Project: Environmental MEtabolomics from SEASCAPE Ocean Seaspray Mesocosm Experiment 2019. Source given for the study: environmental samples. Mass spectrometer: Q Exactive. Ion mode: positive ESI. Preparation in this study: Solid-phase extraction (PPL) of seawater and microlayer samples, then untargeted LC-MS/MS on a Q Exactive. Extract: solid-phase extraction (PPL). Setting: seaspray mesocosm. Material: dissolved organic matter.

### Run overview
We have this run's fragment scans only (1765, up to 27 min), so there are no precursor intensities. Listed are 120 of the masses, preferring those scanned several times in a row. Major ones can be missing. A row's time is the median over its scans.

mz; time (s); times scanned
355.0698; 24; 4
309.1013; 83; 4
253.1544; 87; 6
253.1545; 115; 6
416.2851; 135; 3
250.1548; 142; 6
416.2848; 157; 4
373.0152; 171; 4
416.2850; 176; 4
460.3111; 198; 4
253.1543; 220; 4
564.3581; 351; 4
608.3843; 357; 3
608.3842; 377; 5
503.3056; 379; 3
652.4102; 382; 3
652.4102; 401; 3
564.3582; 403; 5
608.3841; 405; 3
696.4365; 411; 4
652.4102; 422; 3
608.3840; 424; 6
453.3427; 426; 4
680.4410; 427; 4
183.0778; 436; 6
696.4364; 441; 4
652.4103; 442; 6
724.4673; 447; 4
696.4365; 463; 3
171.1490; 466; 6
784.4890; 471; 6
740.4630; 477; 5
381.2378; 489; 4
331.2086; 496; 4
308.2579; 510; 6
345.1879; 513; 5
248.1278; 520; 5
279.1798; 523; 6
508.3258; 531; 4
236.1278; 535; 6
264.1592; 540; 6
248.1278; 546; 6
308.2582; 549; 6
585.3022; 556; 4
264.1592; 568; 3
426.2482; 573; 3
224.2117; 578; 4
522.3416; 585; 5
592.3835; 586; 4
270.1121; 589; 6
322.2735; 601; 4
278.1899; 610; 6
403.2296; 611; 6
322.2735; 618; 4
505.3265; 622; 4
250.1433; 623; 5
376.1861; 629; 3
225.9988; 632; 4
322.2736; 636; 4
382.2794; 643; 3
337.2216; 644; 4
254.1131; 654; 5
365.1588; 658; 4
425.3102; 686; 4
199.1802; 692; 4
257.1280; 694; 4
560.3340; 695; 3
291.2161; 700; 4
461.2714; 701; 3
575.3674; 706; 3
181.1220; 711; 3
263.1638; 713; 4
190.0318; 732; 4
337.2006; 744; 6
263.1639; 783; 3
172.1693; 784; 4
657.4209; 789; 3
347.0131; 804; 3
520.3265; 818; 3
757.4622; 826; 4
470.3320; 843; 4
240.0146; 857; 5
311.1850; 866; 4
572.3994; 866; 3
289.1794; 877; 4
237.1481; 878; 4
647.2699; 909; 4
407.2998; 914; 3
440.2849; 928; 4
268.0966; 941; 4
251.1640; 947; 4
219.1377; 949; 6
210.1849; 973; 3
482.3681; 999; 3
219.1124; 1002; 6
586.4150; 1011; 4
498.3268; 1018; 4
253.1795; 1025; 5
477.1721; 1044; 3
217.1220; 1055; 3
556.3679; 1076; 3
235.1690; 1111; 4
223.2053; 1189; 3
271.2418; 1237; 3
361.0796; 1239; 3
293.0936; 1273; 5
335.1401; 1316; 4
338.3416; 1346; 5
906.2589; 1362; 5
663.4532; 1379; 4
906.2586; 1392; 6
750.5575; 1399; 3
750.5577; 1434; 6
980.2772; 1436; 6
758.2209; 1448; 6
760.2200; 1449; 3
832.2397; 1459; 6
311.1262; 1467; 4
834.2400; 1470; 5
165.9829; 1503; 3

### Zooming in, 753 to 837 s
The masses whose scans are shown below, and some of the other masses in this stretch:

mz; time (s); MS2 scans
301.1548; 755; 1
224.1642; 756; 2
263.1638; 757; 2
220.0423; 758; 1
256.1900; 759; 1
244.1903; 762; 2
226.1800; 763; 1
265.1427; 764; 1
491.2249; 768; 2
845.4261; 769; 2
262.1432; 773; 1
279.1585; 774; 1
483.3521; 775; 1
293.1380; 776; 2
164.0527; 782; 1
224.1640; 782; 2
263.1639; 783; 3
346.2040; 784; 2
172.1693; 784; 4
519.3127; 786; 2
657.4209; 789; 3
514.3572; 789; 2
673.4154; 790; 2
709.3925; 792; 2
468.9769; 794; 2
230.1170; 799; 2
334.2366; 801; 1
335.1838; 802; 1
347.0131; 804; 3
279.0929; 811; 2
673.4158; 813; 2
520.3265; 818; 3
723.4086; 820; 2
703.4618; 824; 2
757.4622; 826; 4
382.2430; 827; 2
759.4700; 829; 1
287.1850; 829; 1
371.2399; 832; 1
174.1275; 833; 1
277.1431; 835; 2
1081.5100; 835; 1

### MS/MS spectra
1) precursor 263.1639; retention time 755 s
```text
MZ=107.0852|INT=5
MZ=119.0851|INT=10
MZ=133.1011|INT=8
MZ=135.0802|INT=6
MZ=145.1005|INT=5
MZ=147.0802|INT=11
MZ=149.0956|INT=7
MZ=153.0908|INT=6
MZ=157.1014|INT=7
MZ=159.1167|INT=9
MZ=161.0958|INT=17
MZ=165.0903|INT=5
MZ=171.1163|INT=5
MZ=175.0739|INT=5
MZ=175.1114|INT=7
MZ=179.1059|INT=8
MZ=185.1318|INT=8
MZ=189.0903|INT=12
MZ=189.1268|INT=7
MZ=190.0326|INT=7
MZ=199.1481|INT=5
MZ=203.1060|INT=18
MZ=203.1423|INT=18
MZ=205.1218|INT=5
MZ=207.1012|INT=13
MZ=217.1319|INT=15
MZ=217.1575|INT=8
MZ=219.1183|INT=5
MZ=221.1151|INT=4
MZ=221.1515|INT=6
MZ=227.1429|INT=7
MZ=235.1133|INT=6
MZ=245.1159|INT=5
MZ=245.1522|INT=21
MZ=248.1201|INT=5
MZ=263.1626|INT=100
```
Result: Neutral losses: H2O to 245.1522, CH2O2 to 217.1575, C4H8 to 207.1012, C2H4O2 to 203.1423. Likely formula C16H22O3 ([M+H]+, ion C16H23O3+).

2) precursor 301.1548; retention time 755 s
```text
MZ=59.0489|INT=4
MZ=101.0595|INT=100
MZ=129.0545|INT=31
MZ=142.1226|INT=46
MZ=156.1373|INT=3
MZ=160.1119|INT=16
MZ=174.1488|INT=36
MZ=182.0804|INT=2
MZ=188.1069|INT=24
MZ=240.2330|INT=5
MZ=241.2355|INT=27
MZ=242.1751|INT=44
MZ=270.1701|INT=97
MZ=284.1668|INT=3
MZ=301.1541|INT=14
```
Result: By mass alone: 160.1119 C11H14N+, 142.1226 C8H16NO+, 129.0545 C6H9O3+, 101.0595 C5H9O2+. Formula: undetermined. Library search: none.

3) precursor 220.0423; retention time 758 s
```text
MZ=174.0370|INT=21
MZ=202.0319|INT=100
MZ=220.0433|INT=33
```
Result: Likely formula C11H9NO2S ([M+H]+, ion C11H10NO2S+).

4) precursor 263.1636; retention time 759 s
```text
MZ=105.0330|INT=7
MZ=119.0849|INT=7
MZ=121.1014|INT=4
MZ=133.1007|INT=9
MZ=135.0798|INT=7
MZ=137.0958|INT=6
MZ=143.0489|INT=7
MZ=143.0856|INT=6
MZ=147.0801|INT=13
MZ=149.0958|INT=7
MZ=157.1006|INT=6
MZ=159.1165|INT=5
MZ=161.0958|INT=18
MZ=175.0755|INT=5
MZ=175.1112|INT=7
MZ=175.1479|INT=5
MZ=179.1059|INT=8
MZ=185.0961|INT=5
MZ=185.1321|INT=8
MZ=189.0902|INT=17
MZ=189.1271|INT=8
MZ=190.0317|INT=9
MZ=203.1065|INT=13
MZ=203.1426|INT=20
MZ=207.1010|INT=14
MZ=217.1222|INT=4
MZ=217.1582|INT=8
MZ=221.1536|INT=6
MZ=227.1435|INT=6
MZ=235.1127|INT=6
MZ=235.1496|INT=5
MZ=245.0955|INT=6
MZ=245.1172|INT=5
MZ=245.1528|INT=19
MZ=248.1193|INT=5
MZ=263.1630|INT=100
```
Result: The ion is C16H23O3+.

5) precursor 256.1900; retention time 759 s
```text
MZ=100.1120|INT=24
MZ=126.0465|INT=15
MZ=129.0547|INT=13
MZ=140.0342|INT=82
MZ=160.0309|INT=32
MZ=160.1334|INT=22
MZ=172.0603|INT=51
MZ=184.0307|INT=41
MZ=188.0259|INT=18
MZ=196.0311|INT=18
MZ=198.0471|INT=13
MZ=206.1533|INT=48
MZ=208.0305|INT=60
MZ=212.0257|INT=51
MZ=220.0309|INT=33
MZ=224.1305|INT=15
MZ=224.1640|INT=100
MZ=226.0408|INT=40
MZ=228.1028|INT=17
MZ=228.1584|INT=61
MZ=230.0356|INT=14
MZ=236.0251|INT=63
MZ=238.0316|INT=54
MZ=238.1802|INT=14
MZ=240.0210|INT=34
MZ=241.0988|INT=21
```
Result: Neutral losses: H2O to 238.1802, C2H4 to 228.1584, CH4O to 224.1640. Tentative composition C14H26NO3+.

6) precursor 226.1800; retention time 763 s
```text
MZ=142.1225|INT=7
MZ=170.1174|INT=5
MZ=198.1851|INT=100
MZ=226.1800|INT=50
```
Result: The ion is C13H24NO2+.

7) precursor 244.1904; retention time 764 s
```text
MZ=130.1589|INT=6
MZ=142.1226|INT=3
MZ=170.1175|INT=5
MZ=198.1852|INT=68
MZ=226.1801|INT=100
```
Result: Neutral losses: H2O to 226.1801, CH2O2 to 198.1852. Tentatively 5-(dibutylamino)-5-oxopentanoic acid, CCCCN(CCCC)C(=O)CCCC(=O)O (C13H25NO3, [M+H]+). Likely class: Fatty Acyls.
Possible structures for C13H25NO3 [M+H]+ (probability): 5-(dibutylamino)-5-oxopentanoic acid, CCCCN(CCCC)C(=O)CCCC(=O)O (0.52); 5-[bis(2-methylpropyl)amino]-5-oxopentanoic acid, CC(C)CN(CC(C)C)C(=O)CCCC(=O)O (0.05); something else (0.43)

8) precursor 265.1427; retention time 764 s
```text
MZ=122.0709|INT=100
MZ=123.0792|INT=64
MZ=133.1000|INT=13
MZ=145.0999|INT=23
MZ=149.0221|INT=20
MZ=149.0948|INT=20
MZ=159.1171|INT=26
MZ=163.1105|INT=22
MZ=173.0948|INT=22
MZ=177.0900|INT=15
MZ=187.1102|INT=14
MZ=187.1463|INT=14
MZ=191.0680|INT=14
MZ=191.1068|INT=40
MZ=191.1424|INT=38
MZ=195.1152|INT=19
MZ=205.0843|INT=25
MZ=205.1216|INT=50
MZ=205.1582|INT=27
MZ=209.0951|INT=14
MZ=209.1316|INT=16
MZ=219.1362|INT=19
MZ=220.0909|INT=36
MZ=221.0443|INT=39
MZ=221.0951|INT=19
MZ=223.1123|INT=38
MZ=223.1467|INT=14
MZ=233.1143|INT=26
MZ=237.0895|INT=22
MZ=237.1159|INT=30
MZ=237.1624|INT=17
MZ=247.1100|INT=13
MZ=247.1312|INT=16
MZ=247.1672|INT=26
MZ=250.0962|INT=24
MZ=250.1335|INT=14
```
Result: Neutral losses: H2O to 247.1312, CH2O2 to 219.1362, C2H4O2 to 205.1216, C2H2O3 to 191.1424. By mass alone: 122.0709 C6H8N3+. Formula: undetermined. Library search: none.

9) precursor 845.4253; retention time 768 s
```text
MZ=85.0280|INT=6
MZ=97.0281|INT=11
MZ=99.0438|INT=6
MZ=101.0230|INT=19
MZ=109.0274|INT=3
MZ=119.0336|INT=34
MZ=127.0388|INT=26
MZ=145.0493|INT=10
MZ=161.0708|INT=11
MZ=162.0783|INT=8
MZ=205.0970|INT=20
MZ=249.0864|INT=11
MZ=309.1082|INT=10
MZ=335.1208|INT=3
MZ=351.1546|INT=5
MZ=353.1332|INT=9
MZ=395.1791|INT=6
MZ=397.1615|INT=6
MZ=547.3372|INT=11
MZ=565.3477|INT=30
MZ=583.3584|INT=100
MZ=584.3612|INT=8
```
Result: By mass alone: 145.0493 C6H9O4+, 127.0388 C6H7O3+, 119.0336 C4H7O4+, 101.0230 C4H5O3+, 97.0281 C5H5O2+. Formula: undetermined. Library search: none.

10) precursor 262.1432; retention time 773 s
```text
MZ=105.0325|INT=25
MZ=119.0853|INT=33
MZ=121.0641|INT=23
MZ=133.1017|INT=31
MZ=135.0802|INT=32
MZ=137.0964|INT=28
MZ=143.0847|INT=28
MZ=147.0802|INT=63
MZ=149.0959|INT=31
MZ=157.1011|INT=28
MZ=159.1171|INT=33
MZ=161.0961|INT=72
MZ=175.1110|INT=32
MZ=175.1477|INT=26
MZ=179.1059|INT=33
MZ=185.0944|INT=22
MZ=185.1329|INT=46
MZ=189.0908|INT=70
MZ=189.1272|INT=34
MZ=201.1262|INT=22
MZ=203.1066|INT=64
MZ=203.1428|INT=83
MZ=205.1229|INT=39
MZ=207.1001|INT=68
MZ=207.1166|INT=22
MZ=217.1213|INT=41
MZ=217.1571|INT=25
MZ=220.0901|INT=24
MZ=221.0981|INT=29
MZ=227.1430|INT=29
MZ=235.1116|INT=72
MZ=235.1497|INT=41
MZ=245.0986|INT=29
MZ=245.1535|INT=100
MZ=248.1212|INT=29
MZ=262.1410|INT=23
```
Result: Neutral losses: CH3NO to 217.1213, C5H7NO3 to 133.1017. Tentative composition C15H20NO3+.

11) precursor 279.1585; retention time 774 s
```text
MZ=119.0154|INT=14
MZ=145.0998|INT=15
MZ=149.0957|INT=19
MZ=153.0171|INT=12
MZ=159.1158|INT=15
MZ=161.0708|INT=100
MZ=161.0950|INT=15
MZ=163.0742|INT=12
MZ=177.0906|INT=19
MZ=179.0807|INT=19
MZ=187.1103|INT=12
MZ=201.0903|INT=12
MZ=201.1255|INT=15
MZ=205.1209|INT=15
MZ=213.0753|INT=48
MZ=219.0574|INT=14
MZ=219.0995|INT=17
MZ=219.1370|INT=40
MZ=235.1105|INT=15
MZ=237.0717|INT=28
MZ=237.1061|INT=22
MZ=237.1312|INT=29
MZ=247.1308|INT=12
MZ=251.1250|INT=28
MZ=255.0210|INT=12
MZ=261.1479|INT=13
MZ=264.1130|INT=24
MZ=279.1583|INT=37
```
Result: Neutral losses: H2O to 261.1479, C2H4O2 to 219.1370. The ion is C16H23O4+. This scan alone may not settle the call.

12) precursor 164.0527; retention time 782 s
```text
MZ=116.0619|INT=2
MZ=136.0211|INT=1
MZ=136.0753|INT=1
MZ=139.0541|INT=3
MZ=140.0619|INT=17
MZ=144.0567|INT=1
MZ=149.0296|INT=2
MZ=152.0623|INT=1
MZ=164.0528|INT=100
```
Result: Formula: undetermined. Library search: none.

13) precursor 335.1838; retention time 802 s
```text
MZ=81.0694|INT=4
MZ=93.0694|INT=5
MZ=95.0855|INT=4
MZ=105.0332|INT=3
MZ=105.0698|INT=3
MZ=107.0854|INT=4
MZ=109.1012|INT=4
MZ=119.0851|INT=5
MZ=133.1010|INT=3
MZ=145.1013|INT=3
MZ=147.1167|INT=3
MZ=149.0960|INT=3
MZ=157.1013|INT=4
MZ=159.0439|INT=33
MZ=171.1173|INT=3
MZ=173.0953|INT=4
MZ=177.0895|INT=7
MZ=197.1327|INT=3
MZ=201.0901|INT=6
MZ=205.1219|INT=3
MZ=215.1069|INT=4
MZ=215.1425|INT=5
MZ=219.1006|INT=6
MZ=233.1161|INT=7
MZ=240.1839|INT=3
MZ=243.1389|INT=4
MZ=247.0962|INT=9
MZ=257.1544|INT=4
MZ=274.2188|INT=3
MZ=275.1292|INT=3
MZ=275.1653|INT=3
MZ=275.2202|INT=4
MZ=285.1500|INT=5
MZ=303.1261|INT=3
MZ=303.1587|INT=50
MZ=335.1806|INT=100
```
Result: By mass alone: 173.0953 C12H13O+, 157.1013 C12H13+, 119.0851 C9H11+, 93.0694 C7H9+, 81.0694 C6H9+. Ranked ion formulas (unconfirmed): C19H27O5+ 0.38. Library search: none.

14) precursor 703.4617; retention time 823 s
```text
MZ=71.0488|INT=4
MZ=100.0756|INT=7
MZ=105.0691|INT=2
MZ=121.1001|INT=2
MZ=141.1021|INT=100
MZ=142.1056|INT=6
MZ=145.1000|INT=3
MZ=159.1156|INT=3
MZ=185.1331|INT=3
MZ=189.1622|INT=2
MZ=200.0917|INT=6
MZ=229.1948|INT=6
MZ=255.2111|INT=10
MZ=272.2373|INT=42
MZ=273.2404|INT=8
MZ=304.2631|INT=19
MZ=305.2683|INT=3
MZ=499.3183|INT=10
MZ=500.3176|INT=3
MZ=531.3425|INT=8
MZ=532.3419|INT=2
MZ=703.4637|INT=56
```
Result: By mass alone: 141.1021 C7H13N2O+, 100.0756 C5H10NO+. Formula: undetermined. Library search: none.

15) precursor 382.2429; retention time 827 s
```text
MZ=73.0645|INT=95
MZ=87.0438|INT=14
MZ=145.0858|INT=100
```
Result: By mass alone: 145.0858 C7H13O3+, 87.0438 C4H7O2+, 73.0645 C4H9O+. Ranked ion formulas (unconfirmed): C17H36NO8+ 0.88. The first would be C17H32O8 as [M+NH4]+. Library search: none.

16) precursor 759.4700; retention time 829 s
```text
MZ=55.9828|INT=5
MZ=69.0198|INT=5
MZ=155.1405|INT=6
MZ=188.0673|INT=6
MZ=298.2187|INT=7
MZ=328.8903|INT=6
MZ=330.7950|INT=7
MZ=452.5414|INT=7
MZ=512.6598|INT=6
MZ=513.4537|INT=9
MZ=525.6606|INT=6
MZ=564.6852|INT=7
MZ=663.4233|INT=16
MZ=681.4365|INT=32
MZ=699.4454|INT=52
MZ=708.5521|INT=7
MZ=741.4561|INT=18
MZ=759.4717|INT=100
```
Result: Tentative composition C42H65N2O10+. The selected precursor is its M+2 isotope peak.

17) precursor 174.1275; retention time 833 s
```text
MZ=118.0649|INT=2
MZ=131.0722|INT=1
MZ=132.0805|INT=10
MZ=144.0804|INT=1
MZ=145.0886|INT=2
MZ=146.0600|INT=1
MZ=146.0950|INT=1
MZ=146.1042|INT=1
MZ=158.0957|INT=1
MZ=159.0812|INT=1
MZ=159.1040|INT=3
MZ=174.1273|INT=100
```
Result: Neutral losses: C3H6 to 132.0805, C4H8 to 118.0649. Likely 2,2,4-Trimethyl-1,2-dihydroquinoline, CC1=CC(C)(C)Nc2ccccc21 (C12H15N, [M+H]+).
Possible structures for C12H15N [M+H]+ (probability): 2,2,4-Trimethyl-1,2-dihydroquinoline, CC1=CC(C)(C)Nc2ccccc21 (0.86); something else (0.14)

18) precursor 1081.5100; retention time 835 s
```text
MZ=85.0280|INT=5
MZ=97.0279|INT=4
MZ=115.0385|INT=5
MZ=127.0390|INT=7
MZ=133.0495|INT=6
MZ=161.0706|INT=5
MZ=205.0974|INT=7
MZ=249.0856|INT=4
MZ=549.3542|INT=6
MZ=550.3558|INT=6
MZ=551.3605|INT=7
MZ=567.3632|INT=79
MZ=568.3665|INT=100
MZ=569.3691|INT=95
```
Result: By mass alone: 133.0495 C5H9O4+, 127.0390 C6H7O3+. Formula: undetermined. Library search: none.

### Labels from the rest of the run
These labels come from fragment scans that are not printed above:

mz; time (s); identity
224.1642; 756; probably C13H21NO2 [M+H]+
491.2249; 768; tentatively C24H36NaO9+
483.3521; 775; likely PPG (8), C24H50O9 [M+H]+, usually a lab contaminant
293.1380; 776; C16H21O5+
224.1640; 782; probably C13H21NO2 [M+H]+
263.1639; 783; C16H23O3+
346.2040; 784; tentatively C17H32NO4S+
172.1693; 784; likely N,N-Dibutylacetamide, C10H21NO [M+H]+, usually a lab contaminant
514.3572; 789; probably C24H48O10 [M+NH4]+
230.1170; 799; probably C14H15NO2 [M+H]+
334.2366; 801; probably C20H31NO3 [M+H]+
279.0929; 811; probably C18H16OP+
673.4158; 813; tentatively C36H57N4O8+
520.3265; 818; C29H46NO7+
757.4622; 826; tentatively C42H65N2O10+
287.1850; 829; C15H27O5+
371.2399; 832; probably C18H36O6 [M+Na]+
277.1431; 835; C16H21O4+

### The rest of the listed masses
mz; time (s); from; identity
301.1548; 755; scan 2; not assigned
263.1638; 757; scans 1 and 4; probably C16H22O3 [M+H]+
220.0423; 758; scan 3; probably C11H9NO2S [M+H]+
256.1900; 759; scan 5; tentatively C14H26NO3+
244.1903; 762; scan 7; tentatively 5-(dibutylamino)-5-oxopentanoic acid, C13H25NO3 [M+H]+
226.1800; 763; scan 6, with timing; probably [M+H-H2O]+ of the molecule that gives 244.1903 (tentatively 5-(dibutylamino)-5-oxopentanoic acid)
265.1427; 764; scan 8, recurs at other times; not assigned (perhaps background, or a peak's tail)
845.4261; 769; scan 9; not assigned
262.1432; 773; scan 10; tentatively C15H20NO3+
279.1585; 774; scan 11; probably C16H23O4+
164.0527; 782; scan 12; not assigned
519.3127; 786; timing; probably [M+Na]+ of the molecule that gives 514.3572 (C24H48O10)
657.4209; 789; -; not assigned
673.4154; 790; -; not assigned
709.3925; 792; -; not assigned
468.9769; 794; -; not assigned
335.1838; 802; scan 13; not assigned
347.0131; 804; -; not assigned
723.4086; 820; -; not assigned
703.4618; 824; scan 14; not assigned
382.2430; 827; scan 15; not assigned
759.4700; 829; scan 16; perhaps an isotope peak of C42H65N2O10+
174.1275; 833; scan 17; likely 2,2,4-Trimethyl-1,2-dihydroquinoline, C12H15N [M+H]+, usually a lab contaminant
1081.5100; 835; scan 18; not assigned

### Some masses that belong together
- At 762 s, 2 masses probably come from one molecule, tentatively 5-(dibutylamino)-5-oxopentanoic acid (C13H25NO3): 244.1903 [M+H]+ and 226.1800 [M+H-H2O]+.
- At 789 s, 2 masses probably come from one molecule, C24H48O10: 514.3572 [M+NH4]+ and 519.3127 [M+Na]+.